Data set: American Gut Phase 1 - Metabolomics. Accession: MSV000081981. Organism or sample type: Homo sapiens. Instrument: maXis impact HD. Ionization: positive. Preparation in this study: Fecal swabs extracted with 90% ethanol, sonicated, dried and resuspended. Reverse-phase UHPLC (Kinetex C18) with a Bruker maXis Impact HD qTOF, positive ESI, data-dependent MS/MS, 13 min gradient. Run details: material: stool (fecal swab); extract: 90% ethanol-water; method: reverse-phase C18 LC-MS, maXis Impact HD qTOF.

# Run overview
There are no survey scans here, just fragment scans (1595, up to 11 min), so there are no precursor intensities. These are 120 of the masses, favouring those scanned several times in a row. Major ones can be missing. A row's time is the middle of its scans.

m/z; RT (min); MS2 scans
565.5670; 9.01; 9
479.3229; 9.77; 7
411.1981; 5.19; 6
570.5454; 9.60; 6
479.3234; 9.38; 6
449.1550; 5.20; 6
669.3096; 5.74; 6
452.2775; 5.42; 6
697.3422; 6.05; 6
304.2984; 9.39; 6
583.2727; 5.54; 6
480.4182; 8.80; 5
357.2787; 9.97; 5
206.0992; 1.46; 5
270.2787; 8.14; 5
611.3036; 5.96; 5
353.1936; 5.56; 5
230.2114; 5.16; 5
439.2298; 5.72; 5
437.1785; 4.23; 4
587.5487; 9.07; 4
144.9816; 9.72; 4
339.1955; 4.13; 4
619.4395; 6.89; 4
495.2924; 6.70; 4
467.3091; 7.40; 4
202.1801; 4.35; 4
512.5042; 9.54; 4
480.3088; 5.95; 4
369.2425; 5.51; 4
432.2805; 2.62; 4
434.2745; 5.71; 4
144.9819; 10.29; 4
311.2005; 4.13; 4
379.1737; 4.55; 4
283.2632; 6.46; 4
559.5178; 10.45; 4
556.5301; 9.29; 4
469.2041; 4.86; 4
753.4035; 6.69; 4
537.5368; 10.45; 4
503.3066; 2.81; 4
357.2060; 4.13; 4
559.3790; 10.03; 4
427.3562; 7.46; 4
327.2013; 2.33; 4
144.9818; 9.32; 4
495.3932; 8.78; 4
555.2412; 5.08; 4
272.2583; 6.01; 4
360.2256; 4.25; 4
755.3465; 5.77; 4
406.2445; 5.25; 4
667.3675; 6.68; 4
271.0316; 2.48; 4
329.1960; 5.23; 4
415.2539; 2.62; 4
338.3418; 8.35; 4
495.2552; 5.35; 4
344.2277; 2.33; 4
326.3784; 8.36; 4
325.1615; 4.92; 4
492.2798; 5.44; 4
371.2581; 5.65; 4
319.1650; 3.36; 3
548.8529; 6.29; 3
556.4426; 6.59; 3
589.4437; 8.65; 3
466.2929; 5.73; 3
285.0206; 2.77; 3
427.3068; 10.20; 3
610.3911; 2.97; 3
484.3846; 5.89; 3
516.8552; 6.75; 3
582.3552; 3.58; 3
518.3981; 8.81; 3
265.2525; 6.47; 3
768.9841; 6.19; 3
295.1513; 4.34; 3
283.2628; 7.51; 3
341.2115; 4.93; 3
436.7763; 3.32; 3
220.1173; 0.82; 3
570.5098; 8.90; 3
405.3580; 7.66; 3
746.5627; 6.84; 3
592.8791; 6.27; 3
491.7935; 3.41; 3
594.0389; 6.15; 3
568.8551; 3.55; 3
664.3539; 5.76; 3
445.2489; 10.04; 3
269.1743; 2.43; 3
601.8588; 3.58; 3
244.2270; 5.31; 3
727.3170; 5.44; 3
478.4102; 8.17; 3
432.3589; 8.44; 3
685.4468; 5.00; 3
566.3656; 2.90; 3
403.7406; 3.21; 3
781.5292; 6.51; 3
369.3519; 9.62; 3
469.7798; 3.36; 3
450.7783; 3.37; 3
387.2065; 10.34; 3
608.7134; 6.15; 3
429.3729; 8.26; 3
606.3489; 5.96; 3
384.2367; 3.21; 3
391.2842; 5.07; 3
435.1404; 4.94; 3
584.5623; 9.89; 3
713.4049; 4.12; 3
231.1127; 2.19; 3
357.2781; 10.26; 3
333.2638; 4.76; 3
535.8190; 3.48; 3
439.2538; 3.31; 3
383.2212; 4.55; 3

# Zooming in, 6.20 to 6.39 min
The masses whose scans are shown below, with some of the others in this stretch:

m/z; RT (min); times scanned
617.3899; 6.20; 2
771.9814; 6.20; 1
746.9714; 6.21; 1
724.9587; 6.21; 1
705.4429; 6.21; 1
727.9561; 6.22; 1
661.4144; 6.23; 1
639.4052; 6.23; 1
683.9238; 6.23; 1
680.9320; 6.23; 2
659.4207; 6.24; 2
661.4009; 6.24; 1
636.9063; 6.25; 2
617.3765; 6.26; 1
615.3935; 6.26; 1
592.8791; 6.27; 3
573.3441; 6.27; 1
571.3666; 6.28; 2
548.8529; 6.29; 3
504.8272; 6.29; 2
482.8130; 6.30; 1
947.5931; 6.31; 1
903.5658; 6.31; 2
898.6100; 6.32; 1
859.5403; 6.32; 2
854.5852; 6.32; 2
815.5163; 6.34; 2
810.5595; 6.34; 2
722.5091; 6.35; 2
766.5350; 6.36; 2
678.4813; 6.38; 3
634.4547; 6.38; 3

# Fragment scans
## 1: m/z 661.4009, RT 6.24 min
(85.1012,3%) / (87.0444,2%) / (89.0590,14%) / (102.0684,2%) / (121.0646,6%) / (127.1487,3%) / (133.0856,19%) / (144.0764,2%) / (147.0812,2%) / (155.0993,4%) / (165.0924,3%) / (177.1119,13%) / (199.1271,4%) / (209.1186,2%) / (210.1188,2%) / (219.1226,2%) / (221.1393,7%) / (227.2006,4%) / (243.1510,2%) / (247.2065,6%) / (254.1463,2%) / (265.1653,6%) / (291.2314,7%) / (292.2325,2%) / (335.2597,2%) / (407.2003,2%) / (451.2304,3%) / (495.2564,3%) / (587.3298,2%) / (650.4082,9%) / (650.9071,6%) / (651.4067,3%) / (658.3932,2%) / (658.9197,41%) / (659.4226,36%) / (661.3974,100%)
Best ion formula, uncertain: C30H61O15+.

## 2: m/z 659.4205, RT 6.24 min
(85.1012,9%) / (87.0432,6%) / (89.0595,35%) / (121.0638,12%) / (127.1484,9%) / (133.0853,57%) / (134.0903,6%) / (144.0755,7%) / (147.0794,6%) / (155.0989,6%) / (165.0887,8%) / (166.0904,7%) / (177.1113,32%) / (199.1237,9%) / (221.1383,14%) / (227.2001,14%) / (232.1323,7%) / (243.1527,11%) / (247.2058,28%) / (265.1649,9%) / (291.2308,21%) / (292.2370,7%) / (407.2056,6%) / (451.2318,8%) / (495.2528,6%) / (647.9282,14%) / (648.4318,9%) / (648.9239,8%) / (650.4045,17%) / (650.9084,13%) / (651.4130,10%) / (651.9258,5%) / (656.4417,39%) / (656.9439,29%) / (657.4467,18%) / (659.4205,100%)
Small ions: 144.0755 C5H10N3O2+, 127.1484 C9H19+, 89.0595 C4H9O2+, 87.0432 C4H7O2+, 85.1012 C6H13+. No confident formula. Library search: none.

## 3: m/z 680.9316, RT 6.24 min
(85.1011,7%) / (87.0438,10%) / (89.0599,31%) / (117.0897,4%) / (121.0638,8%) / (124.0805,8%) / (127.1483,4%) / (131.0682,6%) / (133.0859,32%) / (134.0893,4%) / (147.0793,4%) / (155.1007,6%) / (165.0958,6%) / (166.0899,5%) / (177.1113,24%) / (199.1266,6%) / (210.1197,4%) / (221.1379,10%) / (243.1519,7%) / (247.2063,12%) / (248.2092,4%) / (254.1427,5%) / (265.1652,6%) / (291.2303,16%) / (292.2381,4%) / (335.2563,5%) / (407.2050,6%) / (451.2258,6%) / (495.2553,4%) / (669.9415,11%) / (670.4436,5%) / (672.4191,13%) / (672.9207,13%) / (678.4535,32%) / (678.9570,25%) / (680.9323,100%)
Small ions: 133.0859 C6H13O3+, 127.1483 C9H19+, 89.0599 C4H9O2+, 87.0438 C4H7O2+, 85.1011 C6H13+. No confident formula. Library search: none.

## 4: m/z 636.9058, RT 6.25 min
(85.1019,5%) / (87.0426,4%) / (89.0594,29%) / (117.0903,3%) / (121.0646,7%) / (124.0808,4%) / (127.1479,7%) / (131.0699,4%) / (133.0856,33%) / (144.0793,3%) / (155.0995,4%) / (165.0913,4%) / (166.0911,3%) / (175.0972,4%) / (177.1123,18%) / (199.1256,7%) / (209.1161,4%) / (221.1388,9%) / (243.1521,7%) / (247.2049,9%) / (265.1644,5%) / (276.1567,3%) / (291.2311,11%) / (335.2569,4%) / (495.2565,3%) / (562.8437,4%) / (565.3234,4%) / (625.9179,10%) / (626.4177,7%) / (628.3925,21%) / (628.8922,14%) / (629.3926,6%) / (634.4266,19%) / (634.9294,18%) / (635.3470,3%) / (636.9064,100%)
Small ions: 165.0913 C10H13O2+, 127.1479 C9H19+, 89.0594 C4H9O2+. No confident formula. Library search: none.

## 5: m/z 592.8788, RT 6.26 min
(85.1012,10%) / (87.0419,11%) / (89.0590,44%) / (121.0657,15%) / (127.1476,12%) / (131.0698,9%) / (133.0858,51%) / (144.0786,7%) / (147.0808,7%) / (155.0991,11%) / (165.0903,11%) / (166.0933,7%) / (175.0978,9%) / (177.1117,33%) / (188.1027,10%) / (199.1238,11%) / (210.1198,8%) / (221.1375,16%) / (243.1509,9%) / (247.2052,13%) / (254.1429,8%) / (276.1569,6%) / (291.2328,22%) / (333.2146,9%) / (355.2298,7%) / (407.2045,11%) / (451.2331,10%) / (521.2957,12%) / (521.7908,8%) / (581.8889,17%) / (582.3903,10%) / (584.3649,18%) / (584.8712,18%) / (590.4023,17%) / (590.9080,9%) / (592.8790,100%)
Small ions: 133.0858 C6H13O3+, 127.1476 C9H19+, 89.0590 C4H9O2+, 85.1012 C6H13+. No confident formula. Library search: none.

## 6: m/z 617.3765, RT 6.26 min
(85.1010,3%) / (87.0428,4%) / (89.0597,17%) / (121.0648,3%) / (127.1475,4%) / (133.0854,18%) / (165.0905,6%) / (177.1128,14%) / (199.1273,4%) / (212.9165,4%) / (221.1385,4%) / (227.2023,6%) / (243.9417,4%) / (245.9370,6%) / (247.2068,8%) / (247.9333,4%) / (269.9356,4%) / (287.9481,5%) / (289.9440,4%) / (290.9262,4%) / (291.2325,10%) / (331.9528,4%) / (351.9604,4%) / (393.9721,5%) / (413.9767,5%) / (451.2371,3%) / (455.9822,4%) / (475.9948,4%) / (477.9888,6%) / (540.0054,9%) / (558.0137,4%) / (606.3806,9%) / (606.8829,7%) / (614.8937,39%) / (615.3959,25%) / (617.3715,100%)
Small ions: 127.1475 C9H19+, 121.0648 C8H9O+, 89.0597 C4H9O2+, 85.1010 C6H13+. No confident formula. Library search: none.

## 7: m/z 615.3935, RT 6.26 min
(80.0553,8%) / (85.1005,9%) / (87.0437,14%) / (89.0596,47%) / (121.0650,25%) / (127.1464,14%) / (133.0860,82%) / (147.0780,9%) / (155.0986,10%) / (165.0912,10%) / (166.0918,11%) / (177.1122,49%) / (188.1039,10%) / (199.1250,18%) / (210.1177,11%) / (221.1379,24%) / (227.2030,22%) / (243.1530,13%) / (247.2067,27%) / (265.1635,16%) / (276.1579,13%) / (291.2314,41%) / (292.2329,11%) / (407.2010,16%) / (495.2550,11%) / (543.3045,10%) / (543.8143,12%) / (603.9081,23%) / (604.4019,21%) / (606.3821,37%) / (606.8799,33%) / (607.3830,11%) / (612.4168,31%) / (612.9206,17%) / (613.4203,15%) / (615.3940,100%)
Best ion formula, uncertain: C29H59O13+. This scan alone may not settle the call.

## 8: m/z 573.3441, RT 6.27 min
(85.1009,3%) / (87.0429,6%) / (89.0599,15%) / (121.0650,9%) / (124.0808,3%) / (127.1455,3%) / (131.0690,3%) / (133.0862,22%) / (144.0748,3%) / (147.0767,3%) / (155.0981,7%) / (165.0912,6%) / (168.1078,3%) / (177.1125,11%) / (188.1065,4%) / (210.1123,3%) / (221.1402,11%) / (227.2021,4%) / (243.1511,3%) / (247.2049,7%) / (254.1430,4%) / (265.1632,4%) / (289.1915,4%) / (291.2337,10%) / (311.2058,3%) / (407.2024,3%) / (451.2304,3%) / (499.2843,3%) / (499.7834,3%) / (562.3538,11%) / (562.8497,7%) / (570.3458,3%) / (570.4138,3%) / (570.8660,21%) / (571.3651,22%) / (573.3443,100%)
Small ions: 133.0862 C6H13O3+, 121.0650 C8H9O+, 89.0599 C4H9O2+, 87.0429 C4H7O2+, 85.1009 C6H13+. No confident formula. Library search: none.

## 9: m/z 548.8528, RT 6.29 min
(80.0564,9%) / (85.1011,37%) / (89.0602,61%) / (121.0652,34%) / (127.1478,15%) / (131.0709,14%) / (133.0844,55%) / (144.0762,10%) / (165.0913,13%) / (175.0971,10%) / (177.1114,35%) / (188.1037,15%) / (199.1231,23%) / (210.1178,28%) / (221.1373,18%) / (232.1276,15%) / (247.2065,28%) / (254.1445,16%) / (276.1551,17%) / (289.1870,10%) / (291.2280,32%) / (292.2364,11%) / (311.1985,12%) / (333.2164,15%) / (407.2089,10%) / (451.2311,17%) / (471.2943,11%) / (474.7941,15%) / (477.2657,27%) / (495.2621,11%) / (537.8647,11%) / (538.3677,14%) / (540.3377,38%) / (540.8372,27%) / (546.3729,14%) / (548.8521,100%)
Small ions: 165.0913 C10H13O2+, 131.0709 C6H11O3+, 127.1478 C9H19+, 121.0652 C8H9O+, 89.0602 C4H9O2+, 85.1011 C6H13+. No confident formula. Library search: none.

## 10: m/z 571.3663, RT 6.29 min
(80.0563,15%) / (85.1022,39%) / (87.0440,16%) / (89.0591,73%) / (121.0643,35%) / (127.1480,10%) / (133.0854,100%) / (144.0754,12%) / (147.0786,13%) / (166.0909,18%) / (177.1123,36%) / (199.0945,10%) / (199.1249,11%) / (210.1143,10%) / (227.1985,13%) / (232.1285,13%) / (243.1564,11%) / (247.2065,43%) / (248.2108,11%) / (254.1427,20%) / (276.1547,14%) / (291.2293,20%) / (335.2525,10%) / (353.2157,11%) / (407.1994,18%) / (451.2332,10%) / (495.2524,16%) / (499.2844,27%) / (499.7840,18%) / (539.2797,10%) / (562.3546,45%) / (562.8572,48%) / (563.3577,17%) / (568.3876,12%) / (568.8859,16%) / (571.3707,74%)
The ion is C27H55O12+. This scan alone may not settle the call.

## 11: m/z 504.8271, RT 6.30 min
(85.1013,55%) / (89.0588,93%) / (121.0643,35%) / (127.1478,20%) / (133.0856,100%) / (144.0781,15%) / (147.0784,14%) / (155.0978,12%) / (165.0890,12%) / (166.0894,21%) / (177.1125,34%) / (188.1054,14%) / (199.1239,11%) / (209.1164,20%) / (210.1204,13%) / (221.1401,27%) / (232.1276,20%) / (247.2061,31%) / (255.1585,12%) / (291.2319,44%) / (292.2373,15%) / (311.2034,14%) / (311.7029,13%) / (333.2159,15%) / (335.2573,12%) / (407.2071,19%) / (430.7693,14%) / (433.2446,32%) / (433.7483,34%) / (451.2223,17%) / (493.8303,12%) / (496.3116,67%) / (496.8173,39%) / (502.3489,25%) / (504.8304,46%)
Small ions: 127.1478 C9H19+, 89.0588 C4H9O2+, 85.1013 C6H13+. No confident formula. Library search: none.

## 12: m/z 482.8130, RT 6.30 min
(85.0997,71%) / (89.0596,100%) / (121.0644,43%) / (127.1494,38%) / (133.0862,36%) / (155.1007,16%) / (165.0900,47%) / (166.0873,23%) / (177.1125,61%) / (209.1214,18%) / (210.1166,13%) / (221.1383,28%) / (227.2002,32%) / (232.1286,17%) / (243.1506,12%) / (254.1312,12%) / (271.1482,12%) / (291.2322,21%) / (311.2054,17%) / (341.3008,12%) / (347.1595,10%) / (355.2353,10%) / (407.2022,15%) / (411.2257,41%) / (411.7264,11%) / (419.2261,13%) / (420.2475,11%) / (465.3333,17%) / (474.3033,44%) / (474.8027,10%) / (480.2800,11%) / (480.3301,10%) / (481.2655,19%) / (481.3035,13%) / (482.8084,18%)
Small ions: 133.0862 C6H13O3+, 89.0596 C4H9O2+. No confident formula. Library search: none.

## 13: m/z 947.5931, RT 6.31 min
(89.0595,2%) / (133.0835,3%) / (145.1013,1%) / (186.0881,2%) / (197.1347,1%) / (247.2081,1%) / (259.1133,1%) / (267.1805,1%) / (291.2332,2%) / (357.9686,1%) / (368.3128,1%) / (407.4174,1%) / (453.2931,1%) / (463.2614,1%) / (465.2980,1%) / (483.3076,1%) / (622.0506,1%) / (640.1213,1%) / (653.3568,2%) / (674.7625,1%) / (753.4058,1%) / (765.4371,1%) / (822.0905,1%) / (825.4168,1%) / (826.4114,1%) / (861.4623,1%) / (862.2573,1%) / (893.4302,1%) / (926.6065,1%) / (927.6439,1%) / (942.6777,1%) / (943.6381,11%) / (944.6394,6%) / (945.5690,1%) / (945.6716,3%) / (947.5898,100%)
Small ions: 145.1013 C11H13+, 89.0595 C4H9O2+. No confident formula. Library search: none.

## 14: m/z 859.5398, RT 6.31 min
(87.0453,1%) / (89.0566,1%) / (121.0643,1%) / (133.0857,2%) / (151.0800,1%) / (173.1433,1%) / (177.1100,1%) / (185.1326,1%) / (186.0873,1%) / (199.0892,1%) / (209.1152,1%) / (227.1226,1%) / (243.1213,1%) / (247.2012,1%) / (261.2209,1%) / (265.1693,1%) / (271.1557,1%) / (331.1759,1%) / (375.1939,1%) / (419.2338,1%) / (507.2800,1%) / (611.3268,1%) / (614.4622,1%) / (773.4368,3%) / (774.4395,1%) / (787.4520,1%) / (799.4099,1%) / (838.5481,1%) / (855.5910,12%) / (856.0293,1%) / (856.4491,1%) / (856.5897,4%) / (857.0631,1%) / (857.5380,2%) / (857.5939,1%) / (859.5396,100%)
Best ion formula, uncertain: C43H80NaO15+.

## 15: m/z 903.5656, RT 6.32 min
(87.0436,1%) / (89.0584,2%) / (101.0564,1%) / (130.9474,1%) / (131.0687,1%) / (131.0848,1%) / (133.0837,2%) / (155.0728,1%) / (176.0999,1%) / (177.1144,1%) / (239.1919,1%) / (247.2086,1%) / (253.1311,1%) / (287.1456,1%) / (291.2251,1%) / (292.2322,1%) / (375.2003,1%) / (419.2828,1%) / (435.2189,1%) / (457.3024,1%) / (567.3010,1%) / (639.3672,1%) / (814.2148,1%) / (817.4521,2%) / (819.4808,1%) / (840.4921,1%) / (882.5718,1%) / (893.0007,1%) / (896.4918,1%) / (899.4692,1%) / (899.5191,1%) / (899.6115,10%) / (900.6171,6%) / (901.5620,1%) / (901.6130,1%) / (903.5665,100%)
Best ion formula, uncertain: C45H84NaO16+. This ion alone may not settle the call.

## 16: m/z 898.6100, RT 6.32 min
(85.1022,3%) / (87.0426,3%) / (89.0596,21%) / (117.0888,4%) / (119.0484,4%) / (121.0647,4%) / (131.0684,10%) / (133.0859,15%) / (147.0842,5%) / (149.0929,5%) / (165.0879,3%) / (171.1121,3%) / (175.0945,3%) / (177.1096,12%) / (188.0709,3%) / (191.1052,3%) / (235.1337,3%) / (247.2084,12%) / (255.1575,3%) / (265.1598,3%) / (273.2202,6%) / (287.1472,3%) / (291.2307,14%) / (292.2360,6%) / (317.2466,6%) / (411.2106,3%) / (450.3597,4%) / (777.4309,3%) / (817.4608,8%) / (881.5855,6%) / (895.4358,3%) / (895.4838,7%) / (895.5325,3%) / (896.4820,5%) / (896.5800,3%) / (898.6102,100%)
Ion C45H88NO16+, likely [M+NH4]+ of C45H84O16; structure open.

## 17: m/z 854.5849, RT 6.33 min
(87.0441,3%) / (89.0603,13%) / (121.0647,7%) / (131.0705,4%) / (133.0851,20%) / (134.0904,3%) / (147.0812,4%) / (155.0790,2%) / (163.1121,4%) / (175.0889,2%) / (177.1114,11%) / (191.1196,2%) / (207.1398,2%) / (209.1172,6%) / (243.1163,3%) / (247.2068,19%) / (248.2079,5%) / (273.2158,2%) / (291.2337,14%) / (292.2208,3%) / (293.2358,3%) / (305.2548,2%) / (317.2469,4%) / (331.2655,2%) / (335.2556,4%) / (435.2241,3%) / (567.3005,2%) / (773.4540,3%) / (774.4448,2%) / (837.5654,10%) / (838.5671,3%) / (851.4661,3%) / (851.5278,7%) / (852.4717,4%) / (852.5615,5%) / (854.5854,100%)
Ion C43H84NO15+, likely [M+NH4]+ of C43H80O15; structure open.

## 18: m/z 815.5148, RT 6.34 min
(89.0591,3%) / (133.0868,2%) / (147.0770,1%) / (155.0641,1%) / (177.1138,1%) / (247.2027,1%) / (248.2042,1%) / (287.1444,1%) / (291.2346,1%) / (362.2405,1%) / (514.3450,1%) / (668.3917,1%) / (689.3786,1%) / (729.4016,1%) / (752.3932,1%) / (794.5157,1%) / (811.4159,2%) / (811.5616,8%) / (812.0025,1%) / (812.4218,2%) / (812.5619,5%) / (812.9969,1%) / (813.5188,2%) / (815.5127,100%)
Best ion formula, uncertain: C41H76NaO14+. This ion alone may not settle the call.

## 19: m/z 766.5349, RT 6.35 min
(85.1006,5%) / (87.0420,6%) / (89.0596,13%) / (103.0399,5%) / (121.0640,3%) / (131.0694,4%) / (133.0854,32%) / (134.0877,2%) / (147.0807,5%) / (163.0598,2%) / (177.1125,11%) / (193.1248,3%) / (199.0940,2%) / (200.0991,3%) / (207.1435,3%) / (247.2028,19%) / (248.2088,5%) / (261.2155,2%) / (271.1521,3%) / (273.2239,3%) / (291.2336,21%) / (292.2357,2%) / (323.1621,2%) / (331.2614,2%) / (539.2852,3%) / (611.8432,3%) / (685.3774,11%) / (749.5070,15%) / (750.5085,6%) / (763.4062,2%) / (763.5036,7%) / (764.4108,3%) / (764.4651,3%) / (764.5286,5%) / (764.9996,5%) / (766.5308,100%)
Best ion formula, uncertain: C39H76NO13+. This scan alone may not settle the call.

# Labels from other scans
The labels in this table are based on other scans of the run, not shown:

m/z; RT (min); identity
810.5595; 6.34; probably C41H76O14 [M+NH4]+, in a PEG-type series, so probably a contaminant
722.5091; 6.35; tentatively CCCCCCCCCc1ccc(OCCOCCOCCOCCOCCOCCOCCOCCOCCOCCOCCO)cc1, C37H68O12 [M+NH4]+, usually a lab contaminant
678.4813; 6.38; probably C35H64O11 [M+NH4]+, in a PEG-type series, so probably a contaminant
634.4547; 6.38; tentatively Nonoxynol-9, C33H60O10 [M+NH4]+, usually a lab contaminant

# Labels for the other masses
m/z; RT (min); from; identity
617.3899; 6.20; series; likely an ethoxylated polymer, in a series with steps of C2H4O
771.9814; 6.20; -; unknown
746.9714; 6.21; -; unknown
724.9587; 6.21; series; likely an ethoxylated polymer, in a series with steps of C2H4O
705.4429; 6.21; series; likely an ethoxylated polymer, in a series with steps of C2H4O
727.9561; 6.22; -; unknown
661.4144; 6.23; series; likely an ethoxylated polymer, in a series with steps of C2H4O
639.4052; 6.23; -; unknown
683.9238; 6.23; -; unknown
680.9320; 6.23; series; likely an ethoxylated polymer, in a series with steps of C2H4O
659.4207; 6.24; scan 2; unknown
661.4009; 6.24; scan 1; tentatively C30H61O15+
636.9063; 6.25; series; likely an ethoxylated polymer, in a series with steps of C2H4O
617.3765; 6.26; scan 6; unknown
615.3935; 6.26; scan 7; tentatively C29H59O13+
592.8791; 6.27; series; likely an ethoxylated polymer, in a series with steps of C2H4O
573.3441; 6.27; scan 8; unknown
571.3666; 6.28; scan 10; probably C27H55O12+
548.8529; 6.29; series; likely an ethoxylated polymer, in a series with steps of C2H4O
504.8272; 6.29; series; likely an ethoxylated polymer, in a series with steps of C2H4O
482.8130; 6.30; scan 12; unknown
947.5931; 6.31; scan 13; unknown
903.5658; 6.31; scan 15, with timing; probably [M+Na]+ of the molecule that gives 898.6100 (C45H84O16), in a PEG-type series, so probably a contaminant
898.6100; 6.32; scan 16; probably C45H84O16 [M+NH4]+, in a PEG-type series, so probably a contaminant
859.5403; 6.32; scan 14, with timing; probably [M+Na]+ of the molecule that gives 854.5852 (C43H80O15), in a PEG-type series, so probably a contaminant
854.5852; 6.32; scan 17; probably C43H80O15 [M+NH4]+, in a PEG-type series, so probably a contaminant
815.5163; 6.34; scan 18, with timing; probably [M+Na]+ of the molecule that gives 810.5595 (C41H76O14), in a PEG-type series, so probably a contaminant
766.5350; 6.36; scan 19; tentatively C39H76NO13+, in a PEG-type series, so probably a contaminant

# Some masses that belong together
- At 6.32 min, 2 masses probably come from one molecule, C45H84O16, in a PEG-type series, so probably a contaminant: 898.6100 [M+NH4]+ and 903.5658 [M+Na]+.
- At 6.32 min, 2 masses probably come from one molecule, C43H80O15, in a PEG-type series, so probably a contaminant: 854.5852 [M+NH4]+ and 859.5403 [M+Na]+.
- At 6.34 min, 2 masses probably come from one molecule, C41H76O14, in a PEG-type series, so probably a contaminant: 810.5595 [M+NH4]+ and 815.5163 [M+Na]+.